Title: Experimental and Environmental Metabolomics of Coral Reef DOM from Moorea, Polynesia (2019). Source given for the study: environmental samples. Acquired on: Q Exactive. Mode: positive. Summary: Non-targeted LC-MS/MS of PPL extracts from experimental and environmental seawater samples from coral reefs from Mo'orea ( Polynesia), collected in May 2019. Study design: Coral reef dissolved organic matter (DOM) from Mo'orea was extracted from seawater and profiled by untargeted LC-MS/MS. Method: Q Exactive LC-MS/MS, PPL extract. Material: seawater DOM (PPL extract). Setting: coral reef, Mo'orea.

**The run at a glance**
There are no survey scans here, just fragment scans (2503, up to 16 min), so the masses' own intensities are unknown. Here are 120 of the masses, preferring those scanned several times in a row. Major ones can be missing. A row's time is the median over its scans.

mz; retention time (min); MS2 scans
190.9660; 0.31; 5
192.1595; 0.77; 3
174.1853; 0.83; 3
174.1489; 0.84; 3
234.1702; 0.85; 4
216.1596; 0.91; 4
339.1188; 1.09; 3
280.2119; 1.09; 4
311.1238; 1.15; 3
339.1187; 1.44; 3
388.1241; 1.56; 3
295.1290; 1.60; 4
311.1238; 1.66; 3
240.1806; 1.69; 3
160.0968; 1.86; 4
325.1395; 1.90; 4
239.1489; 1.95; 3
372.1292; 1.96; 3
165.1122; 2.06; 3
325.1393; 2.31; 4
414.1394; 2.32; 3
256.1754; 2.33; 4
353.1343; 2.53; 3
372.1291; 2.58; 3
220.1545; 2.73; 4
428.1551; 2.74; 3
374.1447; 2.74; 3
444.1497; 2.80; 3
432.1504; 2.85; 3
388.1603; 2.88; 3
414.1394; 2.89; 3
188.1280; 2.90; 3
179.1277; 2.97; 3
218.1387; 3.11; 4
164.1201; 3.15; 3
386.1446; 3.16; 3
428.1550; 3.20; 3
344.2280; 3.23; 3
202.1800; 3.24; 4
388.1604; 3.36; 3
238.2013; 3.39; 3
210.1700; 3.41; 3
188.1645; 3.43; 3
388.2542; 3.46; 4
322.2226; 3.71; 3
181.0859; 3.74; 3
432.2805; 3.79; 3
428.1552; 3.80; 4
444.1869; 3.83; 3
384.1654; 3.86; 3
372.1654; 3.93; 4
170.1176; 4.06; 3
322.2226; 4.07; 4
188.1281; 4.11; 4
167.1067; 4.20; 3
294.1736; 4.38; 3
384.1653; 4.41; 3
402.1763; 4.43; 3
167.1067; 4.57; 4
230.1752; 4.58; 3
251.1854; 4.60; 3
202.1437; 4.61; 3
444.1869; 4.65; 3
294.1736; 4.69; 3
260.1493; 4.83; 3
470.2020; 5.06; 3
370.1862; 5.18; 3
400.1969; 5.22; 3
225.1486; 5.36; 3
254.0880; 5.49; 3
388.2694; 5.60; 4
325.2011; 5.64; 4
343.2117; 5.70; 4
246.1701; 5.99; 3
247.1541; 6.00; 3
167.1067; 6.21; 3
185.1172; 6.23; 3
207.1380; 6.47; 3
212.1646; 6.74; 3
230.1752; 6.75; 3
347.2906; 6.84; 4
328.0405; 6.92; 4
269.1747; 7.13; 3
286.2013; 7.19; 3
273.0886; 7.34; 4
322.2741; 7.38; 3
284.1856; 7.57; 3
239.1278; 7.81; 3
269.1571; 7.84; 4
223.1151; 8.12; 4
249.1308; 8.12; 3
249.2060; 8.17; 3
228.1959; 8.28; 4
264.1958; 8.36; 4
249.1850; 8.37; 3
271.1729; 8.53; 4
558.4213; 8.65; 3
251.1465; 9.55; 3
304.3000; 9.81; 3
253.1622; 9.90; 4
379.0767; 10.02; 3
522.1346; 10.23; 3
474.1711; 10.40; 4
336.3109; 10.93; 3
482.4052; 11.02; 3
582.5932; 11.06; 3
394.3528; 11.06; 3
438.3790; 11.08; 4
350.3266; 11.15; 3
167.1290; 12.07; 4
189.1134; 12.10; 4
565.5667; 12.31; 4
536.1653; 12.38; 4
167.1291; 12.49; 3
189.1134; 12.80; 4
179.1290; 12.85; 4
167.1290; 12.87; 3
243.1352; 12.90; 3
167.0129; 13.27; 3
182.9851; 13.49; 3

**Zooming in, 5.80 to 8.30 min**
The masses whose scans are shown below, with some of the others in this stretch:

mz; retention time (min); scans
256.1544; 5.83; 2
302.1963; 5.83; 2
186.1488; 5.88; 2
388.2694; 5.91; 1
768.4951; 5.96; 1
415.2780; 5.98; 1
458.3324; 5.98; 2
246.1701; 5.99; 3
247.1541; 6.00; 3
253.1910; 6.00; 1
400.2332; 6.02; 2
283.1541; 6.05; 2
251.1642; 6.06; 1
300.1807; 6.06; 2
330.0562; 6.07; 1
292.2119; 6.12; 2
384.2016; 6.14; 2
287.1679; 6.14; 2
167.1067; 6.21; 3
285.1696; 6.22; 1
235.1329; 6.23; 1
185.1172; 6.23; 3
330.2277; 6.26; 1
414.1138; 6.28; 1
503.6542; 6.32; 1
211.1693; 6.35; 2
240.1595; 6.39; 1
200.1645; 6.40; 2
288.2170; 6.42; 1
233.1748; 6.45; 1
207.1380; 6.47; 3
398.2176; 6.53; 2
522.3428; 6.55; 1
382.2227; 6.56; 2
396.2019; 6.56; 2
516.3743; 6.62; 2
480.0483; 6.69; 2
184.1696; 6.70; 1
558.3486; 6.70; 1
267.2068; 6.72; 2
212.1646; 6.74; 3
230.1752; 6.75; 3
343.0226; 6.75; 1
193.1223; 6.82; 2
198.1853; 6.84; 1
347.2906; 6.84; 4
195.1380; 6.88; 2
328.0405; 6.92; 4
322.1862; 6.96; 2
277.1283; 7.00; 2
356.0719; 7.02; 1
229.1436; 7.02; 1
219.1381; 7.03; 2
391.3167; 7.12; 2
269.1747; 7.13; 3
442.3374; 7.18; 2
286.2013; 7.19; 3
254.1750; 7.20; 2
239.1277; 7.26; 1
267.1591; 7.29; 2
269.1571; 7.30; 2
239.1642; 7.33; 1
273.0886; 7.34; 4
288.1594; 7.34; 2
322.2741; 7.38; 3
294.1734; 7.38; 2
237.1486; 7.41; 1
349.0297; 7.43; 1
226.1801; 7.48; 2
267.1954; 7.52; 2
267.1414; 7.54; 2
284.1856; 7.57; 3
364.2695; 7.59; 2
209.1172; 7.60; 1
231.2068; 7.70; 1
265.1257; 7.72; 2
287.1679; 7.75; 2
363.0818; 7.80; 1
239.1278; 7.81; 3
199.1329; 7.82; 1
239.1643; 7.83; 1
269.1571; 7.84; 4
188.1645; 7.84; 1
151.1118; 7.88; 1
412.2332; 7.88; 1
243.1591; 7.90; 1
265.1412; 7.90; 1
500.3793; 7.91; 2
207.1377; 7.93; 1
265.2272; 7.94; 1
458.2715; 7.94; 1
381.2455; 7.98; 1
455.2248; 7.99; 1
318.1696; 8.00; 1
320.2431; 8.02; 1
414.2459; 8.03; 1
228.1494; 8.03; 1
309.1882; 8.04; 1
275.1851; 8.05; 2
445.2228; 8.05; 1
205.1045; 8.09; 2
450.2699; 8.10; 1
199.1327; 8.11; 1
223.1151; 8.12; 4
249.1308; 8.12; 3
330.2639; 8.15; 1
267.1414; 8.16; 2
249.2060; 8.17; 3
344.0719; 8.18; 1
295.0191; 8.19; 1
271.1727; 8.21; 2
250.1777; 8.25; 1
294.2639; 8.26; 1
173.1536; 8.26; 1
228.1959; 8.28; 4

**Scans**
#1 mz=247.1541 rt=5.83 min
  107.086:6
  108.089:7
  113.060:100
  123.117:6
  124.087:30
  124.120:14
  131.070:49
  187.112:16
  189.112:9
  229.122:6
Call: Likely formula C12H22O5 ([M+H]+, ion C12H23O5+).
Fragment ions: 107.086 C8H11+; 113.060 C6H9O2+ (loss of C6H14O3); 123.117 C9H15+ (loss of C3H8O5); 131.070 C6H11O3+ (loss of C6H12O2); 189.112 C9H17O4+ (loss of C3H6O)

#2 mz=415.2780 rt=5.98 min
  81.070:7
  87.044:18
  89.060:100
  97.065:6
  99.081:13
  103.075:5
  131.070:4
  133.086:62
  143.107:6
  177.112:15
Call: By mass alone: 143.107 C8H15O2+, 133.086 C6H13O3+, 103.075 C5H11O2+, 99.081 C6H11O+, 97.065 C6H9O+, 89.060 C4H9O2+, 87.044 C4H7O2+, 81.070 C6H9+. Often a marker: 133.086 (polyethylene glycol unit), 89.060 (polyethylene glycol unit); isomers are possible. No formula scored well. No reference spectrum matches.

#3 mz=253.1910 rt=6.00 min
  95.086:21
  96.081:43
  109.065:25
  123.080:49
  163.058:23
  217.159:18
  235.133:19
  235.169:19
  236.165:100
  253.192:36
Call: Composition C14H25N2O2+; not identified further.
Fragment ions: 95.086 C7H11+ (loss of C7H14N2O2); 96.081 C6H10N+ (loss of C8H15NO2); 109.065 C7H9O+ (loss of C7H16N2O); 123.080 C8H11O+ (loss of C6H14N2O); 236.165 C14H22NO2+ (loss of NH3); 253.192 precursor

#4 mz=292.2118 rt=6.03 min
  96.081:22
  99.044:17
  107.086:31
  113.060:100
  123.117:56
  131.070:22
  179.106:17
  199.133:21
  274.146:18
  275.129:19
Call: Ion formula probably C14H30NO5+.
Fragment ions: 99.044 C5H7O2+; 107.086 C8H11+; 113.060 C6H9O2+; 123.117 C9H15+; 131.070 C6H11O3+ (loss of C8H19NO2); 179.106 C11H15O2+; 199.133 C11H19O3+

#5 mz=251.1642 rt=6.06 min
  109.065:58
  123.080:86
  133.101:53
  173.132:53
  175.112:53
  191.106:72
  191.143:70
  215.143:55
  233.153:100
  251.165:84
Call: Likely formula C15H22O3 ([M+H]+, ion C15H23O3+).
Fragment ions: 109.065 C7H9O+ (loss of C8H14O2); 123.080 C8H11O+ (loss of C7H12O2); 133.101 C10H13+ (loss of C5H10O3); 173.132 C13H17+ (loss of C2H6O3); 175.112 C12H15O+ (loss of C3H8O2); 191.106 C12H15O2+ (loss of C3H8O); 191.143 C13H19O+ (loss of C2H4O2); 215.143 C15H19O+ (loss of 2 H2O); 233.153 C15H21O2+ (loss of H2O); 251.165 precursor

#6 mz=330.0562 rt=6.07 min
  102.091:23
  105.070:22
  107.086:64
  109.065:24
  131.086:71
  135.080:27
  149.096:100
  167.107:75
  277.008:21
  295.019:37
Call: Precursor loses H2O + NH3 to 295.019. By mass alone: 109.065 C7H9O+, 107.086 C8H11+, 105.070 C8H9+, 102.091 C5H12NO+. No formula scored well. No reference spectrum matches.

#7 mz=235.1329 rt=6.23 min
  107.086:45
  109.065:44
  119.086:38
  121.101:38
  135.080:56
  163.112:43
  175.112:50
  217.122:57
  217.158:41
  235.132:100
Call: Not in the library, but it fragments like Eremofortin B (C=C(C)C1CC2(C)C(=CC1=O)C1OC1C(O)C2C) offset by -14.0157 = -CH2. Formula C14H18O3, [M+H]+. Treat the relationship as a lead only.
Fragment ions: 107.086 C8H11+ (loss of C6H8O3); 109.065 C7H9O+ (loss of C7H10O2); 119.086 C9H11+ (loss of C5H8O3); 121.101 C9H13+ (loss of C5H6O3); 135.080 C9H11O+ (loss of C5H8O2); 163.112 C11H15O+ (loss of C3H4O2); 175.112 C12H15O+ (loss of C2H4O2); 217.122 C14H17O2+ (loss of H2O); 235.132 precursor

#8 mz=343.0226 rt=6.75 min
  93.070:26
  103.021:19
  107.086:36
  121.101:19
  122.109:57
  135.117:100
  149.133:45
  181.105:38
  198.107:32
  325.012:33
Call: Precursor loses H2O to 325.012. By mass alone: 135.117 C10H15+, 121.101 C9H13+, 107.086 C8H11+, 93.070 C7H9+. No formula scored well. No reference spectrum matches.

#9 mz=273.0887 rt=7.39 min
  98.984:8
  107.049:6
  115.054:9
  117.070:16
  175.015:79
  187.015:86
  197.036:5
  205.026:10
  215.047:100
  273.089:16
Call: Composition C14H18KO3+; not identified further. This ion alone may not settle the call.
Fragment ions: 98.984 C2H4KO2+ (loss of C12H14O); 107.049 C7H7O+ (loss of C7H11KO2); 115.054 C9H7+ (loss of C5H11KO3); 117.070 C9H9+ (loss of C5H9KO3); 175.015 C8H8KO2+ (loss of C6H10O); 187.015 C9H8KO2+ (loss of C5H10O); 197.036 C11H10KO+ (loss of C3H8O2); 205.026 C9H10KO3+ (loss of C5H8); 215.047 C11H12KO2+ (loss of C3H6O); 273.089 precursor

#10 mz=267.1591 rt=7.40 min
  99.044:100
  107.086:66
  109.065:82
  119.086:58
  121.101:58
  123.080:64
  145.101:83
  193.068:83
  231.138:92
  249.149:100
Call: Composition C15H23O4+; not identified further.
Fragment ions: 99.044 C5H7O2+ (loss of C10H16O2); 107.086 C8H11+ (loss of C7H12O4); 109.065 C7H9O+ (loss of C8H14O3); 119.086 C9H11+ (loss of C6H12O4); 121.101 C9H13+ (loss of C6H10O4); 123.080 C8H11O+ (loss of C7H12O3); 145.101 C11H13+ (loss of C4H10O4); 231.138 C15H19O2+ (loss of 2 H2O); 249.149 C15H21O3+ (loss of H2O)

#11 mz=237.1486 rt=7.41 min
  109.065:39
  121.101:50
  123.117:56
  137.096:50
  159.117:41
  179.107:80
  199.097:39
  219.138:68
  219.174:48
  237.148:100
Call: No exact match. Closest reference: a known compound, CC1=C(CCC(C)CC(=O)O)C2(C)CCCC(C)(C)C2C(=O)C1 ([M+H]+ 321.2424), shifted by -84.0939 (-C6H12). Ion C14H21O3+, neutral C14H20O3. The link is tentative.
Fragment ions: 109.065 C7H9O+ (loss of C7H12O2); 121.101 C9H13+ (loss of C5H8O3); 123.117 C9H15+ (loss of C5H6O3); 137.096 C9H13O+ (loss of C5H8O2); 159.117 C12H15+ (loss of C2H6O3); 179.107 C11H15O2+ (loss of C3H6O); 219.138 C14H19O2+ (loss of H2O); 237.148 precursor

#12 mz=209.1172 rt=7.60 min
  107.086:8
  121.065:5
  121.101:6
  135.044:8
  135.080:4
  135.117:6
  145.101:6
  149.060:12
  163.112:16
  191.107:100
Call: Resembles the [M+H]+ spectrum of Loliolide (CC1(C)CC(O)CC2(C)OC(=O)C=C12, m/z 197.1172); the precursor differs by +C. So [M+H]+ of C12H16O3. The link is tentative.
Fragment ions: 107.086 C8H11+ (loss of C4H6O3); 121.065 C8H9O+ (loss of C4H8O2); 121.101 C9H13+ (loss of C3H4O3); 135.044 C8H7O2+ (loss of C4H10O); 135.080 C9H11O+ (loss of C3H6O2); 135.117 C10H15+ (loss of C2H2O3); 145.101 C11H13+ (loss of CH2O2 + H2O); 149.060 C9H9O2+ (loss of C3H8O); 163.112 C11H15O+ (loss of CH2O2); 191.107 C12H15O2+ (loss of H2O)

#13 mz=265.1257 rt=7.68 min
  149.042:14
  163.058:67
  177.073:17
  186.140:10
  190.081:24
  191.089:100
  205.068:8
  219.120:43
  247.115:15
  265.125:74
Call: Composition C15H21O2S+; not identified further.
Fragment ions: 149.042 C9H9S+ (loss of C6H12O2); 163.058 C10H11S+ (loss of C5H10O2); 177.073 C11H13S+ (loss of C4H8O2); 186.140 C14H18+•; 190.081 C12H14S+•; 191.089 C12H15S+ (loss of C3H6O2); 205.068 C12H13OS+ (loss of C3H8O); 219.120 C14H19S+ (loss of CH2O2); 247.115 C15H19OS+ (loss of H2O); 265.125 precursor

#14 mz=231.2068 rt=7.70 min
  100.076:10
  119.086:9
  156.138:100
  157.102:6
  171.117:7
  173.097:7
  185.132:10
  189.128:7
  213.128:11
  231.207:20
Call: Likely formula C12H26N2O2 ([M+H]+, ion C12H27N2O2+).
Fragment ions: 100.076 C5H10NO+ (loss of C7H17NO); 119.086 C9H11+; 156.138 C9H18NO+ (loss of C3H9NO); 231.207 precursor
Candidates for C12H26N2O2 [M+H]+, with the chance of each: 0.10 1,1-dibutyl-3-(3-hydroxypropyl)urea, CCCCN(CCCC)C(=O)NCCCO; 0.90 other

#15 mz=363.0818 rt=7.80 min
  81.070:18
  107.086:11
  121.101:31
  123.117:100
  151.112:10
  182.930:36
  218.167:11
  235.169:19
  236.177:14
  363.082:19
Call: By mass alone: 151.112 C10H15O+, 123.117 C9H15+, 121.101 C9H13+, 107.086 C8H11+, 81.070 C6H9+. No formula scored well. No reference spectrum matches.

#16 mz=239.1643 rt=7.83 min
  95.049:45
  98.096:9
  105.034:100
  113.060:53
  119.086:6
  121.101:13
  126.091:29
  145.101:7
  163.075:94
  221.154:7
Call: Likely formula C14H22O3 ([M+H]+, ion C14H23O3+).
Fragment ions: 95.049 C6H7O+ (loss of C8H16O2); 105.034 C7H5O+; 113.060 C6H9O2+ (loss of C8H14O); 119.086 C9H11+ (loss of C5H12O3); 121.101 C9H13+ (loss of C5H10O3); 145.101 C11H13+; 221.154 C14H21O2+ (loss of H2O)

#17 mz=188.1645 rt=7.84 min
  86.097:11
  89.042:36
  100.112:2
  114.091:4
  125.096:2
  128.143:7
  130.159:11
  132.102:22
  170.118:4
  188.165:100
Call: Composition C10H22NO2+; not identified further.
Fragment ions: 86.097 C5H12N+ (loss of C5H10O2); 100.112 C6H14N+ (loss of C4H8O2); 114.091 C6H12NO+ (loss of C4H10O); 125.096 C8H13O+; 128.143 C8H18N+ (loss of C2H4O2); 130.159 C8H20N+ (loss of C2H2O2); 132.102 C6H14NO2+ (loss of C4H8); 188.165 precursor

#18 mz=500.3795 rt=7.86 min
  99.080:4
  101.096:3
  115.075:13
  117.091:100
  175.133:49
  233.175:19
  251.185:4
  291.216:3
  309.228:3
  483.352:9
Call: [M+NH4]+ of C24H50O9, probably PPG (8), CC(O)COC(C)COC(C)COC(C)COC(C)COC(C)COC(C)COC(C)CO.
Fragment ions: 99.080 C6H11O+; 115.075 C6H11O2+; 117.091 C6H13O2+; 175.133 C9H19O3+; 233.175 C12H25O4+; 483.352 C24H51O9+ (loss of NH3)
Candidates for C24H50O9 [M+NH4]+, with the chance of each: 0.77 PPG (8), CC(O)COC(C)COC(C)COC(C)COC(C)COC(C)COC(C)COC(C)CO; 0.05 OCCCOCCCOCCCOCCCOCCCOCCCOCCCOCCCO; 0.04 CC(O)COC(C)COC(C)COC(C)COCC(C)OCC(C)OCC(C)OCC(C)O; 0.14 other

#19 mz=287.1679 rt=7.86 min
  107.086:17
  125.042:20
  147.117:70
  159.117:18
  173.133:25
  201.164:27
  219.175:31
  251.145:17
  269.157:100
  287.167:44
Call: Ion formula probably C15H27O3S+. This ion alone may not settle the call.
Fragment ions: 107.086 C8H11+ (loss of C7H16O3S); 125.042 C7H9S+ (loss of C8H18O3); 147.117 C11H15+; 159.117 C12H15+; 173.133 C13H17+; 201.164 C15H21+; 219.175 C15H23O+; 269.157 C15H25O2S+ (loss of H2O); 287.167 precursor

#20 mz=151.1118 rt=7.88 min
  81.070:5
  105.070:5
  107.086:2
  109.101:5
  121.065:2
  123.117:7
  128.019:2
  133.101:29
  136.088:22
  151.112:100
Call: Composition C10H15O+; not identified further.
Fragment ions: 81.070 C6H9+ (loss of C4H6O); 105.070 C8H9+ (loss of C2H6O); 107.086 C8H11+ (loss of C2H4O); 109.101 C8H13+ (loss of C2H2O); 121.065 C8H9O+ (loss of C2H6); 123.117 C9H15+ (loss of CO); 133.101 C10H13+ (loss of H2O); 136.088 C9H12O+•; 151.112 precursor

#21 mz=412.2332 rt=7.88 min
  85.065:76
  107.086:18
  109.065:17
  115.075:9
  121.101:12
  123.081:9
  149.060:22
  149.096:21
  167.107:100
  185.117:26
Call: Likely formula C21H30O7 ([M+NH4]+, ion C21H34NO7+).
Fragment ions: 85.065 C5H9O+; 107.086 C8H11+; 109.065 C7H9O+; 115.075 C6H11O2+; 121.101 C9H13+; 123.081 C8H11O+; 149.060 C9H9O2+; 149.096 C10H13O+; 167.107 C10H15O2+; 185.117 C10H17O3+

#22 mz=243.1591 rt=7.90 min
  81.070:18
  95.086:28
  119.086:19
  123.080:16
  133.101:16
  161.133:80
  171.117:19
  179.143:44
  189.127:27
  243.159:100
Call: Tentatively the lipid FA 13:2;O2 (C13H22O4, [M+H]+).
Fragment ions: 81.070 C6H9+ (loss of C7H14O4); 95.086 C7H11+ (loss of C6H12O4); 119.086 C9H11+; 123.080 C8H11O+ (loss of C5H12O3); 133.101 C10H13+; 161.133 C12H17+; 171.117 C13H15+; 179.143 C12H19O+ (loss of CH2O2 + H2O); 189.127 C13H17O+ (loss of 3 H2O); 243.159 precursor

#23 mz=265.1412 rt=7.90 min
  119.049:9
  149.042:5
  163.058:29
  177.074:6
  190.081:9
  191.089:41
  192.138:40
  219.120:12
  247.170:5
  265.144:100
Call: Elutes with scan 22, and together they fit one molecule, C13H22O4, as [M+H]+ there and [M+Na]+ here. Without that clue: No formula scored well. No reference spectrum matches.

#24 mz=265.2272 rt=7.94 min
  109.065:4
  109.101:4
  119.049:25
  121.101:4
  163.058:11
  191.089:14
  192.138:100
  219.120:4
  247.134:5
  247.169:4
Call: Ion formula probably C16H29N2O+. The call may need more than this one scan.
Fragment ions: 119.049 C8H7O+; 192.138 C12H18NO+ (loss of C4H11N)

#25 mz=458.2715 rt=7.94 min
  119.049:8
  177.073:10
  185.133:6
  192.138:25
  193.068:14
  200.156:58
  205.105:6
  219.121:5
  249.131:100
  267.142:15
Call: Ion formula probably C27H40NO3S+.
Fragment ions: 119.049 C8H7O+; 177.073 C11H13S+; 185.133 C14H17+; 192.138 C12H18NO+; 193.068 C11H13OS+; 200.156 C15H20+•; 205.105 C13H17S+; 219.121 C14H19S+; 249.131 C15H21OS+; 267.142 C15H23O2S+ (loss of C12H17NO)

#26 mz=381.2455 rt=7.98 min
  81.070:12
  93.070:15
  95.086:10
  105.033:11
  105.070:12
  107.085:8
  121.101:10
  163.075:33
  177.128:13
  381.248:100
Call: By mass alone: 121.101 C9H13+, 107.085 C8H11+, 105.070 C8H9+, 95.086 C7H11+, 93.070 C7H9+, 81.070 C6H9+. Formula candidates: C22H37O3S+, score 0.34. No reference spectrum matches.

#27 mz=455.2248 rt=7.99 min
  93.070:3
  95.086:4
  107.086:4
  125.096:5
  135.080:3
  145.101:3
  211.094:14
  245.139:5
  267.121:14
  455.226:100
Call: Ion formula probably C21H36NaO9+.
Fragment ions: 93.070 C7H9+; 95.086 C7H11+; 107.086 C8H11+; 125.096 C8H13O+; 135.080 C9H11O+; 145.101 C11H13+; 211.094 C9H16NaO4+; 245.139 C12H21O5+; 267.121 C12H20NaO5+ (loss of C9H16O4); 455.226 precursor

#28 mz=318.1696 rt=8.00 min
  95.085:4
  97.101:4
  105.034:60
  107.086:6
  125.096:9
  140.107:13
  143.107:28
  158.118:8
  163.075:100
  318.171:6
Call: Composition C18H24NO4+; not identified further.
Fragment ions: 95.085 C7H11+; 105.034 C7H5O+; 107.086 C8H11+; 125.096 C8H13O+ (loss of C10H11NO3); 143.107 C8H15O2+ (loss of C10H9NO2); 158.118 C8H16NO2+ (loss of C10H8O2); 163.075 C10H11O2+ (loss of C8H13NO2); 318.171 precursor

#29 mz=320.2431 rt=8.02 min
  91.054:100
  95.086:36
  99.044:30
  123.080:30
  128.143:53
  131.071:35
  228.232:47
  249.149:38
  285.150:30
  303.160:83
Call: Ion formula probably C16H34NO5+. This ion alone may not settle the call.
Fragment ions: 91.054 C7H7+; 95.086 C7H11+; 99.044 C5H7O2+; 123.080 C8H11O+; 128.143 C8H18N+ (loss of C8H16O5); 131.071 C6H11O3+ (loss of C10H23NO2); 228.232 C14H30NO+ (loss of C2H4O4)

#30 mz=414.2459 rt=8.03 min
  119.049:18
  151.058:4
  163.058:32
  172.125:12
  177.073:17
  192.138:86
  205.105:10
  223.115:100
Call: Formula candidates: C25H36NO2S+, score 0.89. If C25H36NO2S+: assigned ions: 223.115 C13H19OS+, 205.105 C13H17S+, 192.138 C12H18NO+, 177.073 C11H13S+, 163.058 C10H11S+, 151.058 C9H11S+, 119.049 C8H7O+. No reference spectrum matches.

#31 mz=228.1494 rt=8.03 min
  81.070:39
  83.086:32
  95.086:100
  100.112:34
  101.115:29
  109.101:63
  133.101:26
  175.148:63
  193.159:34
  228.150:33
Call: Ion formula probably C14H18N3+.
Fragment ions: 81.070 C6H9+ (loss of C8H9N3); 83.086 C6H11+ (loss of C8H7N3); 95.086 C7H11+ (loss of C7H7N3); 100.112 C6H14N+ (loss of C8H4N2); 109.101 C8H13+ (loss of C6H5N3); 133.101 C10H13+ (loss of C4H5N3); 228.150 precursor

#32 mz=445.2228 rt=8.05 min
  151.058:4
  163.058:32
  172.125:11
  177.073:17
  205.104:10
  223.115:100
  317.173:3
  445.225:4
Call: Ion formula probably C26H37O2S2+.
Fragment ions: 163.058 C10H11S+; 172.125 C13H16+•; 177.073 C11H13S+; 205.104 C13H17S+; 223.115 C13H19OS+; 445.225 precursor

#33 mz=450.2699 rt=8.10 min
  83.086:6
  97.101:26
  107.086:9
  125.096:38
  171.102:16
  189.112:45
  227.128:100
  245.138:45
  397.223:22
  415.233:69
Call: Ion formula probably C21H40NO9+.
Fragment ions: 83.086 C6H11+; 97.101 C7H13+; 107.086 C8H11+; 125.096 C8H13O+; 171.102 C9H15O3+; 189.112 C9H17O4+; 227.128 C12H19O4+; 245.138 C12H21O5+; 397.223 C21H33O7+ (loss of 2 H2O + NH3); 415.233 C21H35O8+ (loss of H2O + NH3)

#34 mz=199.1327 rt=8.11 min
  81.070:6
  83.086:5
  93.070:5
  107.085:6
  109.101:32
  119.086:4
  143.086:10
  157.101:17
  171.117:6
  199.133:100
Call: Likely formula C11H18O3 ([M+H]+, ion C11H19O3+).
Fragment ions: 81.070 C6H9+ (loss of C5H10O3); 83.086 C6H11+ (loss of C5H8O3); 93.070 C7H9+ (loss of C4H10O3); 107.085 C8H11+ (loss of C3H8O3); 109.101 C8H13+ (loss of C3H6O3); 119.086 C9H11+; 199.133 precursor

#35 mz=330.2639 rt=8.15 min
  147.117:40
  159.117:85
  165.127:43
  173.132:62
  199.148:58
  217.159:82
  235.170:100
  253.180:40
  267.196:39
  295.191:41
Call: Likely formula C18H32O4 ([M+NH4]+, ion C18H36NO4+).
Fragment ions: 147.117 C11H15+; 159.117 C12H15+; 165.127 C11H17O+; 173.132 C13H17+; 199.148 C15H19+; 217.159 C15H21O+; 235.170 C15H23O2+; 253.180 C15H25O3+; 267.196 C16H27O3+

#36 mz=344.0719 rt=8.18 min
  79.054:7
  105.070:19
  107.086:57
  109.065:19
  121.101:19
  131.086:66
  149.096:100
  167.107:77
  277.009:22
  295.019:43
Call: By mass alone: 131.086 C10H11+, 121.101 C9H13+, 109.065 C7H9O+, 107.086 C8H11+, 105.070 C8H9+, 79.054 C6H7+. Formula candidates: C15H19ClNO4S+, score 0.16. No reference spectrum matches.

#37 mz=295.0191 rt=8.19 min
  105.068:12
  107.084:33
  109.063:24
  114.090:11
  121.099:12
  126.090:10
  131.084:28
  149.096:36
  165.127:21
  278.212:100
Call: No formula scored well. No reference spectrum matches.

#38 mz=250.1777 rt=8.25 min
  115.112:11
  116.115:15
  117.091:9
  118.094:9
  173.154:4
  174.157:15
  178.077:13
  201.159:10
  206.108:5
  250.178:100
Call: Composition C13H25NNaO2+; not identified further. This ion alone may not settle the call.

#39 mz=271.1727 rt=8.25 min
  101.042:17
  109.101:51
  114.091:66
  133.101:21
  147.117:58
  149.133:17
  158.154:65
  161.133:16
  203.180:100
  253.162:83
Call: Likely formula C15H26O2S ([M+H]+, ion C15H27O2S+).
Fragment ions: 101.042 C5H9S+ (loss of C10H18O2); 109.101 C8H13+ (loss of C7H14O2S); 133.101 C10H13+; 147.117 C11H15+; 149.133 C11H17+ (loss of C4H10O2S); 161.133 C12H17+; 203.180 C15H23+; 253.162 C15H25OS+ (loss of H2O)

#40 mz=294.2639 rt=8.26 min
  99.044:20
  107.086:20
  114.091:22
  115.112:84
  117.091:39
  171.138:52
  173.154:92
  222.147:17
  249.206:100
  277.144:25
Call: Ion formula probably C15H36NO4+.
Fragment ions: 99.044 C5H7O2+; 107.086 C8H11+; 115.112 C7H15O+; 117.091 C6H13O2+; 249.206 C13H29O4+ (loss of C2H7N)

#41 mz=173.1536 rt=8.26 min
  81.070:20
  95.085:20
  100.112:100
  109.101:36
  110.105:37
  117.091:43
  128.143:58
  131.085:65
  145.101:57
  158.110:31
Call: Precursor loses C4H8 to 117.091. By mass alone: 128.143 C8H18N+, 117.091 C6H13O2+, 100.112 C6H14N+. No formula scored well. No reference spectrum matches.

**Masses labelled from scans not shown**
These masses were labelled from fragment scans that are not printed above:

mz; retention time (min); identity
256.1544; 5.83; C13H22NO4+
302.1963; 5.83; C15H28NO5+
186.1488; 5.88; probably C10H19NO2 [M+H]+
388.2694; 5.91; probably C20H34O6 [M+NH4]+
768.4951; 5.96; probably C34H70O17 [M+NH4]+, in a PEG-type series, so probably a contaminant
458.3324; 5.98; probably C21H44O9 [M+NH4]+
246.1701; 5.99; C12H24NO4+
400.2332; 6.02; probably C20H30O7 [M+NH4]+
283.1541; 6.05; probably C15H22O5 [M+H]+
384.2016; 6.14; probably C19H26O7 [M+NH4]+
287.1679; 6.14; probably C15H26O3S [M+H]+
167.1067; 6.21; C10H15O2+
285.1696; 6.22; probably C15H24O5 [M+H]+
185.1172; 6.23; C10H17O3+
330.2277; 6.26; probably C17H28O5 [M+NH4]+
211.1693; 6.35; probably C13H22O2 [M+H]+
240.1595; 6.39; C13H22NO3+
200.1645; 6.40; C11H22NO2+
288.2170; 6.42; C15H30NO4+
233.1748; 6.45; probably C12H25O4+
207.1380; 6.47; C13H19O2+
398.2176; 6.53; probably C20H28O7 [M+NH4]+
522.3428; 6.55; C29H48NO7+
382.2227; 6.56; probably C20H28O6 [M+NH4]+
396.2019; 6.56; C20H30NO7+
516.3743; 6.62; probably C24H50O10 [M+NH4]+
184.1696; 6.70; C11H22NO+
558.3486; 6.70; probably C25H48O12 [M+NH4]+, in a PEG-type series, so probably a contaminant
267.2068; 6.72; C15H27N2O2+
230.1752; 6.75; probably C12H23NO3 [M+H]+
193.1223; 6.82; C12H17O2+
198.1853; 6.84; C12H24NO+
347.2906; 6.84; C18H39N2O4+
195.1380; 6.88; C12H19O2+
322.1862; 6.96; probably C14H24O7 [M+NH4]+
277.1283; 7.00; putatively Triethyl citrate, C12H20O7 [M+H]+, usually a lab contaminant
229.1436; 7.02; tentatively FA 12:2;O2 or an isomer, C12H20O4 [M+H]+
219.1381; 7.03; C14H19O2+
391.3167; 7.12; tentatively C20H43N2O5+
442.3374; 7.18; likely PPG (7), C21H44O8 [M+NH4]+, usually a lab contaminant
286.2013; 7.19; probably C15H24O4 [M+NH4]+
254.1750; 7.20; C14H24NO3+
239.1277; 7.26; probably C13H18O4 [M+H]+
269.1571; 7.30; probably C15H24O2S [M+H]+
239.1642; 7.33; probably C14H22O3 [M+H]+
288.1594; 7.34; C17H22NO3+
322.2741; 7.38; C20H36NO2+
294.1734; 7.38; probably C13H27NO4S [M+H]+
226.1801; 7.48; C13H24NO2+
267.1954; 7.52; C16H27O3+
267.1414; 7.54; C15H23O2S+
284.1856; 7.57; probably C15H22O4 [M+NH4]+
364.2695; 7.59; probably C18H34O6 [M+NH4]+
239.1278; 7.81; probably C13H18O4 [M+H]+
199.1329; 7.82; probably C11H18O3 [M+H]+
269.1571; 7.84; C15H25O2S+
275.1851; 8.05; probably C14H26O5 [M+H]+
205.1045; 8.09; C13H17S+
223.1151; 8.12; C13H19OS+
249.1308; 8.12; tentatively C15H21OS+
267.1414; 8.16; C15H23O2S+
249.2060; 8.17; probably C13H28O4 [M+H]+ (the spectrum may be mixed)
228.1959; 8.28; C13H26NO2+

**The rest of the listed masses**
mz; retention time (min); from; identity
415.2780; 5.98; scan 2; unknown
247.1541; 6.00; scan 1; probably C12H22O5 [M+H]+
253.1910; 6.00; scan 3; C14H25N2O2+
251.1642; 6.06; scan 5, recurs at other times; probably C15H22O3 [M+H]+ (perhaps background, or a peak's tail)
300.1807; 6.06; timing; probably [M+NH4]+ of the molecule that gives 283.1541 (C15H22O5)
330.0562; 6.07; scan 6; unknown
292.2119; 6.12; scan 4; tentatively C14H30NO5+
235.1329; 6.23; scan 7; probably C14H18O3 [M+H]+
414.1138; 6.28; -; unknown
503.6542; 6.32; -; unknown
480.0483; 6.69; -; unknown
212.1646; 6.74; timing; probably [M+H-H2O]+ of the molecule that gives 230.1752 (C12H23NO3)
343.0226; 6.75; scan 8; unknown
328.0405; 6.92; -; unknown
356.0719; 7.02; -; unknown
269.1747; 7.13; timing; probably [M+H]+ of the molecule that gives 286.2013 (C15H24O4)
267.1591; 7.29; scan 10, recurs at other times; C15H23O4+ (perhaps background, or a peak's tail)
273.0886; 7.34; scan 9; probably C14H18KO3+
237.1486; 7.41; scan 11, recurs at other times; probably C14H20O3 [M+H]+ (perhaps background, or a peak's tail)
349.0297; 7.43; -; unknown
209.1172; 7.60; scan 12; probably C12H16O3 [M+H]+
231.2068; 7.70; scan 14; probably C12H26N2O2 [M+H]+
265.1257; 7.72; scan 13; C15H21O2S+
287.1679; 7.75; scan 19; tentatively C15H27O3S+
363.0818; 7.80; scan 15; unknown
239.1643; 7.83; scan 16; probably C14H22O3 [M+H]+
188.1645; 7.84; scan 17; C10H22NO2+
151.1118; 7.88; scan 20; C10H15O+
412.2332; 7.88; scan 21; probably C21H30O7 [M+NH4]+
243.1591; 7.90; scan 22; tentatively FA 13:2;O2, C13H22O4 [M+H]+
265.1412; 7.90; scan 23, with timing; probably [M+Na]+ of the molecule that gives 243.1591 (tentatively FA 13:2;O2)
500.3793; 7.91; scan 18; likely PPG (8), C24H50O9 [M+NH4]+, usually a lab contaminant
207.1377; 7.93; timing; probably [M+H-2H2O]+ of the molecule that gives 243.1591 (tentatively FA 13:2;O2)
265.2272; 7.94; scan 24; tentatively C16H29N2O+
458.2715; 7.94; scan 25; tentatively C27H40NO3S+
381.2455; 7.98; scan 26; unknown
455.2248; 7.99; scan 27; tentatively C21H36NaO9+
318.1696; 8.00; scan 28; C18H24NO4+
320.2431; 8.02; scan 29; tentatively C16H34NO5+
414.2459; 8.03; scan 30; unknown
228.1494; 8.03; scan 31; tentatively C14H18N3+
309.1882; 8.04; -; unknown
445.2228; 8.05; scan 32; tentatively C26H37O2S2+
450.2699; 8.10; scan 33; tentatively C21H40NO9+
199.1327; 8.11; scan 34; probably C11H18O3 [M+H]+
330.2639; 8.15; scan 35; probably C18H32O4 [M+NH4]+
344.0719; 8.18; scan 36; unknown
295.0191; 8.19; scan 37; unknown
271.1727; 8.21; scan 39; probably C15H26O2S [M+H]+
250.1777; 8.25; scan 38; probably C13H25NNaO2+
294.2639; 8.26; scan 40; tentatively C15H36NO4+
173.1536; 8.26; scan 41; unknown

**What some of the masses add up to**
- At 6.05 min, 2 masses probably come from one molecule, C15H22O5: 283.1541 [M+H]+ and 300.1807 [M+NH4]+.
- At 6.75 min, 2 masses probably come from one molecule, C12H23NO3: 230.1752 [M+H]+ and 212.1646 [M+H-H2O]+.
- At 7.19 min, 2 masses probably come from one molecule, C15H24O4: 286.2013 [M+NH4]+ and 269.1747 [M+H]+.
- At 7.90 min, 3 masses probably come from one molecule, tentatively FA 13:2;O2 (C13H22O4): 243.1591 [M+H]+, 265.1412 [M+Na]+ and 207.1377 [M+H-2H2O]+.